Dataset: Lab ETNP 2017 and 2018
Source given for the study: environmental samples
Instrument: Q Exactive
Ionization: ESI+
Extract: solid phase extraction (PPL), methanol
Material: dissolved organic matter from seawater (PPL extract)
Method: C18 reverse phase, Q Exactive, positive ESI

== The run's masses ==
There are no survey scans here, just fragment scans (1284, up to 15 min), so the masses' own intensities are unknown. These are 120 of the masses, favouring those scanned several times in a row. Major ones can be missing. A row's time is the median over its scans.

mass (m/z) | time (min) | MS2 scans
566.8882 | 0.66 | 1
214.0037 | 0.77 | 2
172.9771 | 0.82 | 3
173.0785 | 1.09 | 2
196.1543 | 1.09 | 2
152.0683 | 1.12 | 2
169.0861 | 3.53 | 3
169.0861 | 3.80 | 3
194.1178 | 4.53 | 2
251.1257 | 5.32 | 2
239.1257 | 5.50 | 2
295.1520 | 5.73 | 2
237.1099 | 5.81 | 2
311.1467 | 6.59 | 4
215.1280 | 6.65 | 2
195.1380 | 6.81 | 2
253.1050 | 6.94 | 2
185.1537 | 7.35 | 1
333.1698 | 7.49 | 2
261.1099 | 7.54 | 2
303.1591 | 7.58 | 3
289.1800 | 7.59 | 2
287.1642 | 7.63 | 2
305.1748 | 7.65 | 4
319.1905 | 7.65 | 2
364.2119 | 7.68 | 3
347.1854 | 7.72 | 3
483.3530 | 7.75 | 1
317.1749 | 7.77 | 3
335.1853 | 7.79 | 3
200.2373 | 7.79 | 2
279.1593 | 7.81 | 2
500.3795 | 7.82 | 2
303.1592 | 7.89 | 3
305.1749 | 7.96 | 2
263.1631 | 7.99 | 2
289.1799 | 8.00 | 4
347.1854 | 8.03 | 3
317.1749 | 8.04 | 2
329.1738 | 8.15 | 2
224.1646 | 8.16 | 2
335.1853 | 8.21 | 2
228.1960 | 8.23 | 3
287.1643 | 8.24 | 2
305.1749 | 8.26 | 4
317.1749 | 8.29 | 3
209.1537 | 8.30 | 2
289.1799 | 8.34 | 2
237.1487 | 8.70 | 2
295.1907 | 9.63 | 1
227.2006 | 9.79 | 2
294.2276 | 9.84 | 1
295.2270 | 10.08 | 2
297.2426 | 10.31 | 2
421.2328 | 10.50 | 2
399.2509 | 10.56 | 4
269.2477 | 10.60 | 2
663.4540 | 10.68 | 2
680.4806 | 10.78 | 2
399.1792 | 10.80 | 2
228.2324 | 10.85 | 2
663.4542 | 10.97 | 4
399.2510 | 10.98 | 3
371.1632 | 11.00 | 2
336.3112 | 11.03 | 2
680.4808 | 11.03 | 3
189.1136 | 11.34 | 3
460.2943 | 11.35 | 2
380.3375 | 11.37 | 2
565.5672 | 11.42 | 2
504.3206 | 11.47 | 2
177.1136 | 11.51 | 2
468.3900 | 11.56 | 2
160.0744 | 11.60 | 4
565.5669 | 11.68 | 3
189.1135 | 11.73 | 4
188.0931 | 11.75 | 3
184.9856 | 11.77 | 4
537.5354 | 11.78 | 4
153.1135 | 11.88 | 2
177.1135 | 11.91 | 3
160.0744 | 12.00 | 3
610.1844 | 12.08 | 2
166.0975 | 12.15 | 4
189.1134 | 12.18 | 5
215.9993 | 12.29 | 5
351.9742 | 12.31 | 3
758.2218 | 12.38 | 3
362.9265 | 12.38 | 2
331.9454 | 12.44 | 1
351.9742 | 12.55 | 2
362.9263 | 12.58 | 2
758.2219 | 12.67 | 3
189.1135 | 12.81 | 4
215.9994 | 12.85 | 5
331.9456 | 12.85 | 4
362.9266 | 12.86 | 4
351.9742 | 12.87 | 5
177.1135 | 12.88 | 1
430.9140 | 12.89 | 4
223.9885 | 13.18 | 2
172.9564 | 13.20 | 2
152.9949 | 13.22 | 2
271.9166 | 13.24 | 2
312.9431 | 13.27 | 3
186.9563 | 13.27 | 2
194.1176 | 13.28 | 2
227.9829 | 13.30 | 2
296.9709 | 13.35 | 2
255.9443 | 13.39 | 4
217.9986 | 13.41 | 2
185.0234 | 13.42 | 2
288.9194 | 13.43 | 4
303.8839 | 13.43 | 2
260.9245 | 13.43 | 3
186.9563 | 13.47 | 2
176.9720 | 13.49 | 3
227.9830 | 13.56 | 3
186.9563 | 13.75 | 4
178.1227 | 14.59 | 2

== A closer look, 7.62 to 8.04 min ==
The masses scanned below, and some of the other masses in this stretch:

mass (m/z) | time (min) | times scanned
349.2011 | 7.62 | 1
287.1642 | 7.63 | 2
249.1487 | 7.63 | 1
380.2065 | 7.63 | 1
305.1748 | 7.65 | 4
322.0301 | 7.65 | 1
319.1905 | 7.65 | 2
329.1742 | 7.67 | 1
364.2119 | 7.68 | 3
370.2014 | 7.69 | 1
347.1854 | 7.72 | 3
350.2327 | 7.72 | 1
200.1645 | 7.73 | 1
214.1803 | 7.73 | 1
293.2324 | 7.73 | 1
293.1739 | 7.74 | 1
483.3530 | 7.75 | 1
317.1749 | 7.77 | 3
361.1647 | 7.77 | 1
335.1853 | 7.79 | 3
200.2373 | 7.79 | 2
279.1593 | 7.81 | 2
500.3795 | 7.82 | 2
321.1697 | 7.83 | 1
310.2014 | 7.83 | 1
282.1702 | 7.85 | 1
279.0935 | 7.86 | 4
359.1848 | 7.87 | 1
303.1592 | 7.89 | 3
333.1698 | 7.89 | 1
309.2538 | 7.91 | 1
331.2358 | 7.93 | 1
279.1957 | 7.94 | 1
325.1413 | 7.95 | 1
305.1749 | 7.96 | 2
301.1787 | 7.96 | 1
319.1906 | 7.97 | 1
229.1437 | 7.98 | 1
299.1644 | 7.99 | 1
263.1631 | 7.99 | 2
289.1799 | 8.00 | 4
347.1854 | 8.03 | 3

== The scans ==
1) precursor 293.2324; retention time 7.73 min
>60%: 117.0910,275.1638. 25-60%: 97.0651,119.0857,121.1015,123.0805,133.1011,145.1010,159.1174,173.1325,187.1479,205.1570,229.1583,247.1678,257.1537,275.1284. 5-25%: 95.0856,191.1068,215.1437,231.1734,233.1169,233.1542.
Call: Ion formula C15H33O5+; adduct and structure open. A better scan would help confirm this.

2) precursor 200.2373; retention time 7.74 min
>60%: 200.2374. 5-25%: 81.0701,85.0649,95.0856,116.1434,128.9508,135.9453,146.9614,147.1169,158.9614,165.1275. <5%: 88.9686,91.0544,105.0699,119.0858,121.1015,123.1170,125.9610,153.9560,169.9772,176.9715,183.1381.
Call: Best ion formula, uncertain: C13H30N+.

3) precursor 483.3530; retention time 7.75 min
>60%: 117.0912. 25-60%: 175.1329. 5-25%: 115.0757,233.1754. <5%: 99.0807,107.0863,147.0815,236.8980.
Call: Tentatively PPG (8), CC(O)COC(C)COC(C)COC(C)COC(C)COC(C)COC(C)COC(C)CO (C24H50O9, [M+H]+). Class: Organooxygen compounds.
Ranked candidates for C24H50O9 [M+H]+:
- PPG (8), CC(O)COC(C)COC(C)COC(C)COC(C)COC(C)COC(C)COC(C)CO (62%)
- CC(O)COC(C)COC(C)COC(C)COCC(C)OCC(C)OCC(C)OCC(C)O (6%)
- OCCCOCCCOCCCOCCCOCCCOCCCOCCCOCCCO (6%)
- other (26%)
Assigned peaks:
- 99.0807: C6H11O+
- 115.0757: C6H11O2+
- 117.0912: C6H13O2+
- 175.1329: C9H19O3+
- 233.1754: C12H25O4+

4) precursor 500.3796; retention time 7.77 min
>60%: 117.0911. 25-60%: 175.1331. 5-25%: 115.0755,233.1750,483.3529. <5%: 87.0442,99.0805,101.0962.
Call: Elutes with scan 3, and together they fit one molecule, C24H50O9, as [M+H]+ there and [M+NH4]+ here. [M+NH4]+ of C24H50O9, probably PPG (8), CC(O)COC(C)COC(C)COC(C)COC(C)COC(C)COC(C)COC(C)CO. Class: Organooxygen compounds.
Ranked candidates for C24H50O9 [M+NH4]+:
- PPG (8), CC(O)COC(C)COC(C)COC(C)COC(C)COC(C)COC(C)COC(C)CO (77%)
- OCCCOCCCOCCCOCCCOCCCOCCCOCCCOCCCO (5%)
- CC(O)COC(C)COC(C)COC(C)COCC(C)OCC(C)OCC(C)OCC(C)O (4%)
- other (14%)
Assigned peaks:
- 115.0755: C6H11O2+
- 117.0911: C6H13O2+
- 175.1331: C9H19O3+
- 233.1750: C12H25O4+
- 483.3529: C24H51O9+ (loss of NH3)

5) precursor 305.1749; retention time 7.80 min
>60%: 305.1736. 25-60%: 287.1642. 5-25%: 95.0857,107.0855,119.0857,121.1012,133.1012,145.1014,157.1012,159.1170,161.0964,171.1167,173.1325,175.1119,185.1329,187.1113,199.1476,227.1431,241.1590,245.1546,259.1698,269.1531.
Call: Ion formula C18H25O4+; adduct and structure open.
Assigned peaks:
- 95.0857: C7H11+
- 107.0855: C8H11+ (loss of C10H14O4)
- 119.0857: C9H11+ (loss of C9H14O4)
- 121.1012: C9H13+ (loss of C9H12O4)
- 133.1012: C10H13+ (loss of C8H12O4)
- 145.1014: C11H13+ (loss of C7H12O4)
- 157.1012: C12H13+ (loss of C6H12O4)
- 159.1170: C12H15+ (loss of C6H10O4)
- 161.0964: C11H13O+ (loss of C7H12O3)
- 171.1167: C13H15+ (loss of C5H10O4)
- 173.1325: C13H17+ (loss of C5H8O4)
- 175.1119: C12H15O+ (loss of C6H10O3)
- 185.1329: C14H17+ (loss of C4H8O4)
- 187.1113: C13H15O+ (loss of C5H10O3)
- 199.1476: C15H19+ (loss of C3H6O4)
- 227.1431: C16H19O+ (loss of C2H6O3)
- 241.1590: C17H21O+ (loss of CH2O2 + H2O)
- 245.1546: C16H21O2+ (loss of C2H4O2)
- 259.1698: C17H23O2+ (loss of CH2O2)
- 269.1531: C18H21O2+ (loss of 2 H2O)
- 287.1642: C18H23O3+ (loss of H2O)
- 305.1736: C18H25O4+ precursor

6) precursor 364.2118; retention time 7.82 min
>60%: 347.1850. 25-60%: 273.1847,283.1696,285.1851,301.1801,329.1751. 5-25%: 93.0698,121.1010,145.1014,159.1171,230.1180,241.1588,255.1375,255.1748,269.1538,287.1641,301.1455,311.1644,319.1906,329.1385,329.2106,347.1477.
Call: Ion C20H30NO5+, likely [M+NH4]+ of C20H26O5; structure open.
Assigned peaks:
- 93.0698: C7H9+
- 121.1010: C9H13+
- 145.1014: C11H13+
- 159.1171: C12H15+
- 230.1180: C14H16NO2+ (loss of C6H14O3)
- 241.1588: C17H21O+ (loss of C3H9NO4)
- 255.1375: C17H19O2+
- 255.1748: C18H23O+ (loss of C2H7NO4)
- 269.1538: C18H21O2+
- 273.1847: C18H25O2+ (loss of C2H5NO3)
- 283.1696: C19H23O2+
- 285.1851: C19H25O2+ (loss of CH5NO3)
- 287.1641: C18H23O3+ (loss of C2H7NO2)
- 301.1801: C19H25O3+ (loss of CH5NO2)
- 311.1644: C20H23O3+ (loss of 2 H2O + NH3)
- 319.1906: C19H27O4+ (loss of CH3NO)
- 329.1751: C20H25O4+ (loss of H2O + NH3)
- 347.1850: C20H27O5+ (loss of NH3)

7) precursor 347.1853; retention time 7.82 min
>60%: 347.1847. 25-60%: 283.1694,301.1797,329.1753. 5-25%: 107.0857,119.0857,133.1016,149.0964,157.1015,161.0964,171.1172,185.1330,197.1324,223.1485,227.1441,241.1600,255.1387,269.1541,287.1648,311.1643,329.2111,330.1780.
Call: Elutes with scan 6, and the two masses fit one molecule, C20H26O5, as [M+NH4]+ there and [M+H]+ here. So this ion is probably C20H27O5+.
Assigned peaks:
- 107.0857: C8H11+
- 119.0857: C9H11+
- 133.1016: C10H13+
- 149.0964: C10H13O+ (loss of C10H14O4)
- 157.1015: C12H13+ (loss of C8H14O5)
- 161.0964: C11H13O+ (loss of C9H14O4)
- 171.1172: C13H15+ (loss of C7H12O5)
- 185.1330: C14H17+ (loss of C6H10O5)
- 197.1324: C15H17+ (loss of C5H10O5)
- 223.1485: C17H19+ (loss of C3H8O5)
- 227.1441: C16H19O+ (loss of C4H8O4)
- 255.1387: C17H19O2+ (loss of C3H8O3)
- 269.1541: C18H21O2+ (loss of C2H6O3)
- 283.1694: C19H23O2+ (loss of CH2O2 + H2O)
- 287.1648: C18H23O3+ (loss of C2H4O2)
- 301.1797: C19H25O3+ (loss of CH2O2)
- 311.1643: C20H23O3+ (loss of 2 H2O)
- 329.1753: C20H25O4+ (loss of H2O)
- 347.1847: C20H27O5+ precursor

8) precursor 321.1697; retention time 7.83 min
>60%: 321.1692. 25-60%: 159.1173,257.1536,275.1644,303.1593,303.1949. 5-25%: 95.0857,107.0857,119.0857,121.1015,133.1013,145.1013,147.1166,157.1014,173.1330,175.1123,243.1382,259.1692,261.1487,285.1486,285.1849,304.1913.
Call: Ion C18H25O5+, likely [M+H]+ of C18H24O5; structure open.
Assigned peaks:
- 95.0857: C7H11+
- 107.0857: C8H11+
- 119.0857: C9H11+
- 121.1015: C9H13+
- 133.1013: C10H13+ (loss of C8H12O5)
- 145.1013: C11H13+ (loss of C7H12O5)
- 147.1166: C11H15+ (loss of C7H10O5)
- 157.1014: C12H13+ (loss of C6H12O5)
- 159.1173: C12H15+ (loss of C6H10O5)
- 173.1330: C13H17+ (loss of C5H8O5)
- 175.1123: C12H15O+ (loss of C6H10O4)
- 243.1382: C16H19O2+ (loss of C2H6O3)
- 257.1536: C17H21O2+ (loss of CH2O2 + H2O)
- 259.1692: C17H23O2+ (loss of CH2O3)
- 261.1487: C16H21O3+ (loss of C2H4O2)
- 275.1644: C17H23O3+ (loss of CH2O2)
- 285.1486: C18H21O3+ (loss of 2 H2O)
- 303.1593: C18H23O4+ (loss of H2O)
- 321.1692: C18H25O5+ precursor

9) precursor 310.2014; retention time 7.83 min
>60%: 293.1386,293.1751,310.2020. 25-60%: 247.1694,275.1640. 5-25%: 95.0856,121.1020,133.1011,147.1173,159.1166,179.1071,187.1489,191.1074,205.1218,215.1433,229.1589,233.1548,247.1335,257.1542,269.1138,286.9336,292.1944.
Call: Ion C17H28NO4+, likely [M+NH4]+ of C17H24O4; structure open.
Assigned peaks:
- 95.0856: C7H11+
- 121.1020: C9H13+ (loss of C8H15NO4)
- 133.1011: C10H13+ (loss of C7H15NO4)
- 147.1173: C11H15+ (loss of C6H13NO4)
- 159.1166: C12H15+ (loss of C5H13NO4)
- 179.1071: C11H15O2+ (loss of C6H13NO2)
- 187.1489: C14H19+ (loss of C3H9NO4)
- 191.1074: C12H15O2+ (loss of C5H13NO2)
- 205.1218: C13H17O2+ (loss of C4H11NO2)
- 215.1433: C15H19O+
- 229.1589: C16H21O+
- 233.1548: C15H21O2+ (loss of C2H7NO2)
- 247.1335: C15H19O3+
- 247.1694: C16H23O2+ (loss of CH5NO2)
- 257.1542: C17H21O2+ (loss of 2 H2O + NH3)
- 275.1640: C17H23O3+ (loss of H2O + NH3)
- 293.1751: C17H25O4+ (loss of NH3)
- 310.2020: C17H28NO4+ precursor

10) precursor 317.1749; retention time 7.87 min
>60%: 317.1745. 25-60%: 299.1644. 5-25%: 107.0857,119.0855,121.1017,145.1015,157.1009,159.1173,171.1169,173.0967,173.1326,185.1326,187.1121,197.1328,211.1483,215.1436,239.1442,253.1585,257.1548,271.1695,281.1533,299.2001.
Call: Ion formula C19H25O4+; adduct and structure open.
Assigned peaks:
- 107.0857: C8H11+
- 119.0855: C9H11+ (loss of C10H14O4)
- 121.1017: C9H13+ (loss of C10H12O4)
- 145.1015: C11H13+ (loss of C8H12O4)
- 157.1009: C12H13+ (loss of C7H12O4)
- 159.1173: C12H15+ (loss of C7H10O4)
- 171.1169: C13H15+ (loss of C6H10O4)
- 173.0967: C12H13O+ (loss of C7H12O3)
- 173.1326: C13H17+ (loss of C6H8O4)
- 185.1326: C14H17+ (loss of C5H8O4)
- 187.1121: C13H15O+ (loss of C6H10O3)
- 197.1328: C15H17+ (loss of C4H8O4)
- 211.1483: C16H19+ (loss of C3H6O4)
- 215.1436: C15H19O+ (loss of C4H6O3)
- 239.1442: C17H19O+ (loss of C2H6O3)
- 253.1585: C18H21O+ (loss of CH2O2 + H2O)
- 257.1548: C17H21O2+ (loss of C2H4O2)
- 271.1695: C18H23O2+ (loss of CH2O2)
- 281.1533: C19H21O2+ (loss of 2 H2O)
- 299.1644: C19H23O3+ (loss of H2O)
- 317.1745: C19H25O4+ precursor

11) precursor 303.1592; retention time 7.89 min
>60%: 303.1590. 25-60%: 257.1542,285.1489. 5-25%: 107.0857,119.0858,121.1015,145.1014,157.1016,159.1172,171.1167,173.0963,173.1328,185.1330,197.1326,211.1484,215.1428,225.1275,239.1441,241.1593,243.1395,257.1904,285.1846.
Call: Comes out with scan 8, and the two masses fit one molecule, C18H24O5, as [M+H]+ there and [M+H-H2O]+ here. The ion is then C18H23O4+.
Assigned peaks:
- 107.0857: C8H11+ (loss of C10H12O4)
- 119.0858: C9H11+ (loss of C9H12O4)
- 121.1015: C9H13+ (loss of C9H10O4)
- 145.1014: C11H13+ (loss of C7H10O4)
- 157.1016: C12H13+ (loss of C6H10O4)
- 159.1172: C12H15+ (loss of C6H8O4)
- 171.1167: C13H15+ (loss of C5H8O4)
- 173.0963: C12H13O+ (loss of C6H10O3)
- 173.1328: C13H17+ (loss of C5H6O4)
- 185.1330: C14H17+ (loss of C4H6O4)
- 197.1326: C15H17+ (loss of C3H6O4)
- 211.1484: C16H19+ (loss of C2H4O4)
- 215.1428: C15H19O+ (loss of C3H4O3)
- 225.1275: C16H17O+ (loss of C2H6O3)
- 239.1441: C17H19O+ (loss of CH2O2 + H2O)
- 241.1593: C17H21O+ (loss of CH2O3)
- 257.1542: C17H21O2+ (loss of CH2O2)
- 285.1489: C18H21O3+ (loss of H2O)
- 303.1590: C18H23O4+ precursor

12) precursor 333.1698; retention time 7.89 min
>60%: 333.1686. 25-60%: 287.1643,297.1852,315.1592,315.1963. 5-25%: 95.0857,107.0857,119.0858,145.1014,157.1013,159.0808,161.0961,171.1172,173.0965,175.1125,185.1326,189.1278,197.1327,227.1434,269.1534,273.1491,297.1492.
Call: Ion formula C19H25O5+; adduct and structure open. A better scan would help confirm this.
Assigned peaks:
- 95.0857: C7H11+
- 107.0857: C8H11+
- 119.0858: C9H11+
- 145.1014: C11H13+ (loss of C8H12O5)
- 157.1013: C12H13+ (loss of C7H12O5)
- 159.0808: C11H11O+ (loss of C8H14O4)
- 161.0961: C11H13O+ (loss of C8H12O4)
- 171.1172: C13H15+ (loss of C6H10O5)
- 173.0965: C12H13O+ (loss of C7H12O4)
- 175.1125: C12H15O+ (loss of C7H10O4)
- 185.1326: C14H17+ (loss of C5H8O5)
- 189.1278: C13H17O+ (loss of C6H8O4)
- 197.1327: C15H17+ (loss of C4H8O5)
- 227.1434: C16H19O+ (loss of C3H6O4)
- 269.1534: C18H21O2+ (loss of CH2O2 + H2O)
- 273.1491: C17H21O3+ (loss of C2H4O2)
- 287.1643: C18H23O3+ (loss of CH2O2)
- 297.1492: C19H21O3+ (loss of 2 H2O)
- 315.1592: C19H23O4+ (loss of H2O)
- 333.1686: C19H25O5+ precursor

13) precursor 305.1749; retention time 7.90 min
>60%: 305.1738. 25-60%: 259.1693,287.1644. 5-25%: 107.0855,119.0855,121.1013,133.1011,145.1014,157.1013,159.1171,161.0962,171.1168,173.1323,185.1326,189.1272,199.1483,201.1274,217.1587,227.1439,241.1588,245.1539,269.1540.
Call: Ion formula C18H25O4+; adduct and structure open.
Assigned peaks:
- 107.0855: C8H11+ (loss of C10H14O4)
- 119.0855: C9H11+ (loss of C9H14O4)
- 121.1013: C9H13+ (loss of C9H12O4)
- 133.1011: C10H13+ (loss of C8H12O4)
- 145.1014: C11H13+ (loss of C7H12O4)
- 157.1013: C12H13+ (loss of C6H12O4)
- 159.1171: C12H15+ (loss of C6H10O4)
- 161.0962: C11H13O+ (loss of C7H12O3)
- 171.1168: C13H15+ (loss of C5H10O4)
- 173.1323: C13H17+ (loss of C5H8O4)
- 185.1326: C14H17+ (loss of C4H8O4)
- 189.1272: C13H17O+ (loss of C5H8O3)
- 199.1483: C15H19+ (loss of C3H6O4)
- 201.1274: C14H17O+ (loss of C4H8O3)
- 217.1587: C15H21O+ (loss of C3H4O3)
- 227.1439: C16H19O+ (loss of C2H6O3)
- 241.1588: C17H21O+ (loss of CH2O2 + H2O)
- 245.1539: C16H21O2+ (loss of C2H4O2)
- 259.1693: C17H23O2+ (loss of CH2O2)
- 269.1540: C18H21O2+ (loss of 2 H2O)
- 287.1644: C18H23O3+ (loss of H2O)
- 305.1738: C18H25O4+ precursor

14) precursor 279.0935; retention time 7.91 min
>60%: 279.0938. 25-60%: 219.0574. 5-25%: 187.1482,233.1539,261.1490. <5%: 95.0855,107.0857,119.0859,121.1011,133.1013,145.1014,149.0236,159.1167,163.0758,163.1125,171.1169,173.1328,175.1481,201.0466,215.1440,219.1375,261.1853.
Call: Ion formula C18H16OP+; adduct and structure open.

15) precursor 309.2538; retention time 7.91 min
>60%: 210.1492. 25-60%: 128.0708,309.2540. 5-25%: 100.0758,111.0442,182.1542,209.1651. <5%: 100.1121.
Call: Ion C18H33N2O2+, likely [M+H]+ of C18H32N2O2; structure open. Class: Fatty Acyls.
Ranked candidates for C18H32N2O2 [M+H]+:
- N,N'-dicyclohexylhexanediamide, O=C(CCCCC(=O)NC1CCCCC1)NC1CCCCC1 (48%)
- N,N'-bis[(E)-hex-1-enyl]hexanediamide, CCCCC=CNC(=O)CCCCC(=O)NC=CCCCC (3%)
- other (49%)
Assigned peaks:
- 100.0758: C5H10NO+
- 100.1121: C6H14N+
- 111.0442: C6H7O2+ (loss of C12H26N2)
- 128.0708: C6H10NO2+ (loss of C12H23N)
- 182.1542: C11H20NO+ (loss of C7H13NO)
- 209.1651: C12H21N2O+ (loss of C6H12O)
- 210.1492: C12H20NO2+ (loss of C6H13N)
- 309.2540: C18H33N2O2+ precursor

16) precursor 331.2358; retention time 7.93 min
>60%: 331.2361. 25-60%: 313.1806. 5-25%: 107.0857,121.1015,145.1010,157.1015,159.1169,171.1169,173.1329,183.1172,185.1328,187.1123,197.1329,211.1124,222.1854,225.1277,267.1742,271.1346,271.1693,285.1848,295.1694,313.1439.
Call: Appears at about the same time as scan 15, and together they fit one molecule, C18H32N2O2, as [M+H]+ there and [M+Na]+ here. So this ion is probably C18H32N2NaO2+.

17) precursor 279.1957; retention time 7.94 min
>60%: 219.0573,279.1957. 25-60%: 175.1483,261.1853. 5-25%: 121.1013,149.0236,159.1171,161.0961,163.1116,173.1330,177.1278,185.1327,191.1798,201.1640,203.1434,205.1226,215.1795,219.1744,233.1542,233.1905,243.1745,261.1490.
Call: Ion formula C17H27O3+; adduct and structure open.
Assigned peaks:
- 121.1013: C9H13+ (loss of C8H14O3)
- 159.1171: C12H15+ (loss of C5H12O3)
- 161.0961: C11H13O+ (loss of C6H14O2)
- 163.1116: C11H15O+ (loss of C6H12O2)
- 173.1330: C13H17+ (loss of C4H10O3)
- 175.1483: C13H19+ (loss of C4H8O3)
- 177.1278: C12H17O+ (loss of C5H10O2)
- 185.1327: C14H17+
- 191.1798: C14H23+ (loss of C3H4O3)
- 201.1640: C15H21+ (loss of C2H6O3)
- 203.1434: C14H19O+ (loss of C3H8O2)
- 205.1226: C13H17O2+ (loss of C4H10O)
- 215.1795: C16H23+ (loss of CH2O2 + H2O)
- 219.1744: C15H23O+ (loss of C2H4O2)
- 233.1542: C15H21O2+ (loss of C2H6O)
- 233.1905: C16H25O+ (loss of CH2O2)
- 243.1745: C17H23O+ (loss of 2 H2O)
- 261.1853: C17H25O2+ (loss of H2O)
- 279.1957: C17H27O3+ precursor

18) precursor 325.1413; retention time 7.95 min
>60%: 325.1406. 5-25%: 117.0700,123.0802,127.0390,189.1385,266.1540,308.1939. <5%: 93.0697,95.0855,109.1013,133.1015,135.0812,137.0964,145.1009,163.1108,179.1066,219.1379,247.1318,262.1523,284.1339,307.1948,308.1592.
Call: Ion formula C18H22NaO4+; adduct and structure open. This ion alone may not settle the call.
Assigned peaks:
- 93.0697: C7H9+
- 95.0855: C7H11+
- 109.1013: C8H13+
- 117.0700: C9H9+
- 123.0802: C8H11O+
- 127.0390: C6H7O3+ (loss of C12H15NaO)
- 133.1015: C10H13+ (loss of C8H9NaO4)
- 135.0812: C9H11O+ (loss of C9H11NaO3)
- 137.0964: C9H13O+ (loss of C9H9NaO3)
- 145.1009: C11H13+ (loss of C7H9NaO4)
- 179.1066: C11H15O2+ (loss of C7H7NaO2)
- 219.1379: C14H19O2+ (loss of C4H3NaO2)
- 325.1406: C18H22NaO4+ precursor

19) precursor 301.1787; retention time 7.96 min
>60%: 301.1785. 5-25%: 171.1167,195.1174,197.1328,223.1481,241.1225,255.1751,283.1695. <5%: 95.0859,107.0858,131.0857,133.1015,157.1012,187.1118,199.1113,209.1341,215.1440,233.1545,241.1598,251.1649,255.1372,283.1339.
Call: Best ion formula, uncertain: C19H25O3+. A better scan would help confirm this.
Assigned peaks:
- 95.0859: C7H11+
- 107.0858: C8H11+ (loss of C11H14O3)
- 131.0857: C10H11+ (loss of C9H14O3)
- 133.1015: C10H13+ (loss of C9H12O3)
- 157.1012: C12H13+ (loss of C7H12O3)
- 171.1167: C13H15+ (loss of C6H10O3)
- 187.1118: C13H15O+ (loss of C6H10O2)
- 195.1174: C15H15+ (loss of C4H10O3)
- 197.1328: C15H17+ (loss of C4H8O3)
- 199.1113: C14H15O+ (loss of C5H10O2)
- 215.1440: C15H19O+ (loss of C4H6O2)
- 223.1481: C17H19+ (loss of C2H6O3)
- 233.1545: C15H21O2+ (loss of C4H4O)
- 241.1225: C16H17O2+ (loss of C3H8O)
- 241.1598: C17H21O+ (loss of C2H4O2)
- 251.1649: C15H23O3+ (loss of C4H2)
- 255.1751: C18H23O+ (loss of CH2O2)
- 283.1695: C19H23O2+ (loss of H2O)
- 301.1785: C19H25O3+ precursor

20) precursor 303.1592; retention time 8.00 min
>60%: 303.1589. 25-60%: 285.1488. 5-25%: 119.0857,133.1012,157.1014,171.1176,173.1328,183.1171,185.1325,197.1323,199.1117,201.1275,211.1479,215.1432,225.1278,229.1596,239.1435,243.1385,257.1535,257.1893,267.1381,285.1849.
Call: Appears at about the same time as scan 8, and the two masses fit one molecule, C18H24O5, as [M+H]+ there and [M+H-H2O]+ here. So this ion is probably C18H23O4+.
Assigned peaks:
- 119.0857: C9H11+ (loss of C9H12O4)
- 133.1012: C10H13+ (loss of C8H10O4)
- 157.1014: C12H13+ (loss of C6H10O4)
- 171.1176: C13H15+ (loss of C5H8O4)
- 173.1328: C13H17+ (loss of C5H6O4)
- 183.1171: C14H15+ (loss of C4H8O4)
- 185.1325: C14H17+ (loss of C4H6O4)
- 197.1323: C15H17+ (loss of C3H6O4)
- 199.1117: C14H15O+ (loss of C4H8O3)
- 201.1275: C14H17O+ (loss of C4H6O3)
- 211.1479: C16H19+ (loss of C2H4O4)
- 215.1432: C15H19O+ (loss of C3H4O3)
- 225.1278: C16H17O+ (loss of C2H6O3)
- 229.1596: C16H21O+ (loss of C2H2O3)
- 239.1435: C17H19O+ (loss of CH2O2 + H2O)
- 243.1385: C16H19O2+ (loss of C2H4O2)
- 257.1535: C17H21O2+ (loss of CH2O2)
- 267.1381: C18H19O2+ (loss of 2 H2O)
- 285.1488: C18H21O3+ (loss of H2O)
- 303.1589: C18H23O4+ precursor

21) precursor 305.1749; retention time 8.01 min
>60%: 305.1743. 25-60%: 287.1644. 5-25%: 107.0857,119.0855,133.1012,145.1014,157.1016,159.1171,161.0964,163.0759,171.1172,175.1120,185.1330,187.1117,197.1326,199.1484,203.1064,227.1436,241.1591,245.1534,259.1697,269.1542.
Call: Ion formula C18H25O4+; adduct and structure open.
Assigned peaks:
- 107.0857: C8H11+ (loss of C10H14O4)
- 119.0855: C9H11+ (loss of C9H14O4)
- 133.1012: C10H13+ (loss of C8H12O4)
- 145.1014: C11H13+ (loss of C7H12O4)
- 157.1016: C12H13+ (loss of C6H12O4)
- 159.1171: C12H15+ (loss of C6H10O4)
- 161.0964: C11H13O+ (loss of C7H12O3)
- 163.0759: C10H11O2+ (loss of C8H14O2)
- 171.1172: C13H15+ (loss of C5H10O4)
- 175.1120: C12H15O+ (loss of C6H10O3)
- 185.1330: C14H17+ (loss of C4H8O4)
- 187.1117: C13H15O+ (loss of C5H10O3)
- 197.1326: C15H17+ (loss of C3H8O4)
- 199.1484: C15H19+ (loss of C3H6O4)
- 203.1064: C13H15O2+ (loss of C5H10O2)
- 227.1436: C16H19O+ (loss of C2H6O3)
- 241.1591: C17H21O+ (loss of CH2O2 + H2O)
- 245.1534: C16H21O2+ (loss of C2H4O2)
- 259.1697: C17H23O2+ (loss of CH2O2)
- 269.1542: C18H21O2+ (loss of 2 H2O)
- 287.1644: C18H23O3+ (loss of H2O)
- 305.1743: C18H25O4+ precursor

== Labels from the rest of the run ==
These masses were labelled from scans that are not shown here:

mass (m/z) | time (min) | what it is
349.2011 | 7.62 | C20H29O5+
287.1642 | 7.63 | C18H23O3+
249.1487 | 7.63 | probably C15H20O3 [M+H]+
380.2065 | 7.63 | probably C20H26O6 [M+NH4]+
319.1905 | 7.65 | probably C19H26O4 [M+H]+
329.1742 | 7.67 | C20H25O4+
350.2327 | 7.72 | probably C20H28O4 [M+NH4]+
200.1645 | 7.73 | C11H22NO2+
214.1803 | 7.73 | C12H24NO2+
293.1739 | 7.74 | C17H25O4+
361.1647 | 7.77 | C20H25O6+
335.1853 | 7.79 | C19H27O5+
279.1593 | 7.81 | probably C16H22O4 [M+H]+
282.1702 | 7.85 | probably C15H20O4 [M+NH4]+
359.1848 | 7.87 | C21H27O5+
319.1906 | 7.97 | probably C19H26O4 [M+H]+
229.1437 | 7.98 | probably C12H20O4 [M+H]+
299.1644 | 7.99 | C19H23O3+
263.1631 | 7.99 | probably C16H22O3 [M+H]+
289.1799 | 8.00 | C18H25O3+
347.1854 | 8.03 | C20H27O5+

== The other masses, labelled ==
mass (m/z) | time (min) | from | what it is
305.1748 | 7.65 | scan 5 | C18H25O4+
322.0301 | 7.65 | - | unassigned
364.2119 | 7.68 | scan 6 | probably C20H26O5 [M+NH4]+
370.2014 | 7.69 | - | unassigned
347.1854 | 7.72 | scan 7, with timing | probably [M+H]+ of the molecule that gives 364.2119 (C20H26O5)
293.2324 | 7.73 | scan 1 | probably C15H33O5+
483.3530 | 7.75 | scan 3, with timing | probably [M+H]+ of the molecule that gives 500.3795 (likely PPG (8)), usually a lab contaminant
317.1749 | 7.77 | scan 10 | C19H25O4+
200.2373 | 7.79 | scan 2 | tentatively C13H30N+
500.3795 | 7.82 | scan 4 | likely PPG (8), C24H50O9 [M+NH4]+, usually a lab contaminant
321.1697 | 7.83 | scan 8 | probably C18H24O5 [M+H]+
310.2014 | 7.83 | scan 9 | probably C17H24O4 [M+NH4]+
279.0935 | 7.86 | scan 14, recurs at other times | probably C18H16OP+ (perhaps background, or a peak's tail)
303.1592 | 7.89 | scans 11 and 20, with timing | probably [M+H-H2O]+ of the molecule that gives 321.1697 (C18H24O5)
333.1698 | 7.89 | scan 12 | probably C19H25O5+
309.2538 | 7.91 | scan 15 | probably C18H32N2O2 [M+H]+
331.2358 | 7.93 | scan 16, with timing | probably [M+Na]+ of the molecule that gives 309.2538 (C18H32N2O2)
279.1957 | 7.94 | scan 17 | C17H27O3+
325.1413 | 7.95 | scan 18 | probably C18H22NaO4+
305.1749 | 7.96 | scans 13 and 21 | C18H25O4+
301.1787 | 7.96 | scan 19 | tentatively C19H25O3+

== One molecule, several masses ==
- At 7.68 min, 2 masses probably come from one molecule, C20H26O5: 364.2119 [M+NH4]+ and 347.1854 [M+H]+.
- At 7.82 min, 2 masses probably come from one molecule, likely PPG (8) (C24H50O9), usually a lab contaminant: 500.3795 [M+NH4]+ and 483.3530 [M+H]+.
- At 7.83 min, 2 masses probably come from one molecule, C18H24O5: 321.1697 [M+H]+ and 303.1592 [M+H-H2O]+.
- At 7.91 min, 2 masses probably come from one molecule, C18H32N2O2: 309.2538 [M+H]+ and 331.2358 [M+Na]+.